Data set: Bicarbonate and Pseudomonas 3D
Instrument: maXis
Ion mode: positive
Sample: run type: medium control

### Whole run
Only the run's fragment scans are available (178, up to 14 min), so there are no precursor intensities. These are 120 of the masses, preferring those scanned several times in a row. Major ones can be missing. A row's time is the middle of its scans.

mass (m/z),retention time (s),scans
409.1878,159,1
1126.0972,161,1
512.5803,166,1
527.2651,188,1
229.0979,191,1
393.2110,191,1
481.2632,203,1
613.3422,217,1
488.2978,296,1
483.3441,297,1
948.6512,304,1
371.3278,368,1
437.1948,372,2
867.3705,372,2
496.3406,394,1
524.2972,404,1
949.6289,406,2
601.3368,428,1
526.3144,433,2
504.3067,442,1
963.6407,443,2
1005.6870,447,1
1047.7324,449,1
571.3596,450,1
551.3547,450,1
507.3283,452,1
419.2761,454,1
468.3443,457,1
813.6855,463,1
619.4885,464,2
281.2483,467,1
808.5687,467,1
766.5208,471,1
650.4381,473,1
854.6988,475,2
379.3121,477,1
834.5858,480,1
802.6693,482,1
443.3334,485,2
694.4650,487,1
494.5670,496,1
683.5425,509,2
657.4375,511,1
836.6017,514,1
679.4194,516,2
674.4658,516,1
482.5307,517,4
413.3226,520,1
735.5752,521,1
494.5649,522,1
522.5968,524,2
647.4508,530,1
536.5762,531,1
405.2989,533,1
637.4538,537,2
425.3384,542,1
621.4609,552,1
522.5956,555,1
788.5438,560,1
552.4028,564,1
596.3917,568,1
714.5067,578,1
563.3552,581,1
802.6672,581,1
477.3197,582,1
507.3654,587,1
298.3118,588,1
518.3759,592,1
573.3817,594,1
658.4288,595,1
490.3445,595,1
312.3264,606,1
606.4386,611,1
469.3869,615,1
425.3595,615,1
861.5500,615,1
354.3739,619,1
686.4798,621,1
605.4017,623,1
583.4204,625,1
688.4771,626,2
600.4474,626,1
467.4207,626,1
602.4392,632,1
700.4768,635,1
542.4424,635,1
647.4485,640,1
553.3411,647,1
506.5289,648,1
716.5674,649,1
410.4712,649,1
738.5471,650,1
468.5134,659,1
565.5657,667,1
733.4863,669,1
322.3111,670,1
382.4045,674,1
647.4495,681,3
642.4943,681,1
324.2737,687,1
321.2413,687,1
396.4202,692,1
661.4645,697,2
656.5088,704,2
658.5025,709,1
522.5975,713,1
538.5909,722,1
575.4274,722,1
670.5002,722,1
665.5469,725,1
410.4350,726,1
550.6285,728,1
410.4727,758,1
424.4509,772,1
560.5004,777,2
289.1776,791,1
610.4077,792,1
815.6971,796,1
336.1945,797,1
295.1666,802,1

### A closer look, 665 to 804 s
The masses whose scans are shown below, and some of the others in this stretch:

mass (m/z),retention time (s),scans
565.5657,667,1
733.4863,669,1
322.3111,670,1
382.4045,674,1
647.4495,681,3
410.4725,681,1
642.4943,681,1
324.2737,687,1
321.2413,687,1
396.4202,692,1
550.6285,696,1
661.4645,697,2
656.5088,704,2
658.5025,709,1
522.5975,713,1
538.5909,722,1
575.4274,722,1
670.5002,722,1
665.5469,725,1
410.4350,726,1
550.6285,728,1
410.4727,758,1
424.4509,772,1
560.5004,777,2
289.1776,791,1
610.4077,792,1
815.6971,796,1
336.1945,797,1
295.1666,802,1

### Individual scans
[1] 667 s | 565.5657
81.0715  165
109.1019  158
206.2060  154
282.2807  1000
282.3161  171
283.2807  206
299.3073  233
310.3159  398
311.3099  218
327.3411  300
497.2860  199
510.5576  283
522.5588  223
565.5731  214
Losses from the precursor: HNCO to 522.5588. Fragments with one fitting formula: 109.1019 C8H13+.

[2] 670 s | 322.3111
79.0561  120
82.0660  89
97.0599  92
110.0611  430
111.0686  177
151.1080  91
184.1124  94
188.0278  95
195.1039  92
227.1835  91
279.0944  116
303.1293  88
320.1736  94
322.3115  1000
Tentative formulas, best first: C21H40NO+ 0.09. Fragments with one fitting formula: 110.0611 C6H8NO+, 82.0660 C5H8N+.

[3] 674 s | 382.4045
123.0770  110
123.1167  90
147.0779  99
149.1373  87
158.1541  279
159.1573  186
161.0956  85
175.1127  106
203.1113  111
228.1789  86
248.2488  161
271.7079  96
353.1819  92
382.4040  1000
Ion formula probably C25H52NO+.

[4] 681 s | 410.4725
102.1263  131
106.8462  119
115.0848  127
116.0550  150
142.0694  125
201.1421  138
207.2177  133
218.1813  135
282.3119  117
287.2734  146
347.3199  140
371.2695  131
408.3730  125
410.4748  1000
Ion formula probably C28H60N+.

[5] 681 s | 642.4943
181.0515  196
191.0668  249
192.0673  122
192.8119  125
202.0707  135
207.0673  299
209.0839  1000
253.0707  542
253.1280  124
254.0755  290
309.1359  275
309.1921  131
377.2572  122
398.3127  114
Ion formula probably C36H68NO8+. This scan alone may not settle the call.
Assigned peaks: 309.1921: C14H29O7+; 253.1280: C10H21O7+; 253.0707: C12H13O6+; 209.0839: C14H11NO+•; 207.0673: C14H9NO+•; 202.0707: C8H12NO5+; 181.0515: C12H7NO+•

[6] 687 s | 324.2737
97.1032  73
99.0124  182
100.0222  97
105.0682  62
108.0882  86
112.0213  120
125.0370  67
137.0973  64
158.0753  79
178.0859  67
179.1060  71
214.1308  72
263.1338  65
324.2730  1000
Tentative formulas, best first: C20H38NS+ 0.11.

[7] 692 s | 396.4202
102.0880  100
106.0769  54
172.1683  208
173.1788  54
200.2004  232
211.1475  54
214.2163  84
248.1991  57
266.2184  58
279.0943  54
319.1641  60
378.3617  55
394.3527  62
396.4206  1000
Ion formula probably C26H54NO+.

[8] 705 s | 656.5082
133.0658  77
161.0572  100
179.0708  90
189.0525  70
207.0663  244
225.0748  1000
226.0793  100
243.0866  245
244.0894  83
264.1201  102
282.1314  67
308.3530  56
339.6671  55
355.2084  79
Ion C37H70NO8+, likely [M+NH4]+ of C37H66O8; structure open. This scan alone may not settle the call.
Assigned peaks: 355.2084: C19H31O6+; 282.1314: C14H20NO5+; 243.0866: C11H15O6+; 225.0748: C11H13O5+; 207.0663: C11H11O4+; 179.0708: C10H11O3+; 133.0658: C9H9O+

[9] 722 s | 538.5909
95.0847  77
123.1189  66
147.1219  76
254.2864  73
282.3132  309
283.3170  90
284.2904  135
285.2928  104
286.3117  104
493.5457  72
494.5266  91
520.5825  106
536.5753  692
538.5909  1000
Ion formula probably C36H76NO+.

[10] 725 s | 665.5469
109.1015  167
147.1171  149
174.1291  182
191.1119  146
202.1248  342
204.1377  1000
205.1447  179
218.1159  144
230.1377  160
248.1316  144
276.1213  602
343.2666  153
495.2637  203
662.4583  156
Fragments with one fitting formula: 147.1171 C11H15+, 109.1015 C8H13+.

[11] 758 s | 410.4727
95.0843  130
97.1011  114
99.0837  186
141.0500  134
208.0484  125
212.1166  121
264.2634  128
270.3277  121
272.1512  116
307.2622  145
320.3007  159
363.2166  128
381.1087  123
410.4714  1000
Ion formula probably C28H60N+. This scan alone may not settle the call. Some main peaks are unassigned, so the spectrum may be mixed.

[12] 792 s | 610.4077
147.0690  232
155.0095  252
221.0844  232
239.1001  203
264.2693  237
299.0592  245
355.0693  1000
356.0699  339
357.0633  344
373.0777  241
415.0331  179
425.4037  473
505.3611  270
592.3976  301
Ion formula probably C30H61NO9P+. Some main peaks are unassigned, so the spectrum may be mixed.

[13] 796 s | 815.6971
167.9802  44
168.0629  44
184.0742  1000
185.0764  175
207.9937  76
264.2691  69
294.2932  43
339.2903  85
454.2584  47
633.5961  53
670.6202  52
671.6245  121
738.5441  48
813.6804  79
Lipid: SM 42:1;O2 (C47H95N2O6P, [M+H]+).
Assigned peaks: 264.2691: C18H34N+

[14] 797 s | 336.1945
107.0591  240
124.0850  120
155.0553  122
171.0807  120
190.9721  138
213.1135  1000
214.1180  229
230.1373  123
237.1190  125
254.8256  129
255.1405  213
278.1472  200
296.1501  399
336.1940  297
Ion formula probably C18H22N7+. This scan alone may not settle the call. Some main peaks are unassigned, so the spectrum may be mixed.

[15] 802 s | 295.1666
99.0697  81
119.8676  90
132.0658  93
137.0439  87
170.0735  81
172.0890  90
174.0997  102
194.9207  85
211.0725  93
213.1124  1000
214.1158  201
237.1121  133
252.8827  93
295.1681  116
Tentative formulas, best first: C15H23N2O4+ 0.33. Fragments with one fitting formula: 132.0658 C5H10NO3+.

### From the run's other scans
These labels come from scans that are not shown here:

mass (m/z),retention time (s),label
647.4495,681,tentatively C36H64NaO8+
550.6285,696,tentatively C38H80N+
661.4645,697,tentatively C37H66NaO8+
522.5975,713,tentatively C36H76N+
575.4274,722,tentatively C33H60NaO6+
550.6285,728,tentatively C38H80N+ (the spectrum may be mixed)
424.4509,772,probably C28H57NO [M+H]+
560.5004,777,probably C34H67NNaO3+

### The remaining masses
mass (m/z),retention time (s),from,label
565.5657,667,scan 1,unknown
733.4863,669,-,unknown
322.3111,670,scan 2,unknown
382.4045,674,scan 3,tentatively C25H52NO+
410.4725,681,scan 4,tentatively C28H60N+
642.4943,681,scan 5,tentatively C36H68NO8+
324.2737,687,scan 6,unknown
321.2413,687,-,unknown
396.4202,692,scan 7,tentatively C26H54NO+
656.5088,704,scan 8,probably C37H66O8 [M+NH4]+
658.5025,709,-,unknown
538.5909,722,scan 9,tentatively C36H76NO+
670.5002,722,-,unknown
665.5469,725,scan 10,unknown
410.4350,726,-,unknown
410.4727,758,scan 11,tentatively C28H60N+ (the spectrum may be mixed)
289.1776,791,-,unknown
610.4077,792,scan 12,tentatively C30H61NO9P+ (the spectrum may be mixed)
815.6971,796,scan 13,"SM 42:1;O2, C47H95N2O6P [M+H]+"
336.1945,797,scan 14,tentatively C18H22N7+ (the spectrum may be mixed)
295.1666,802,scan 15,unknown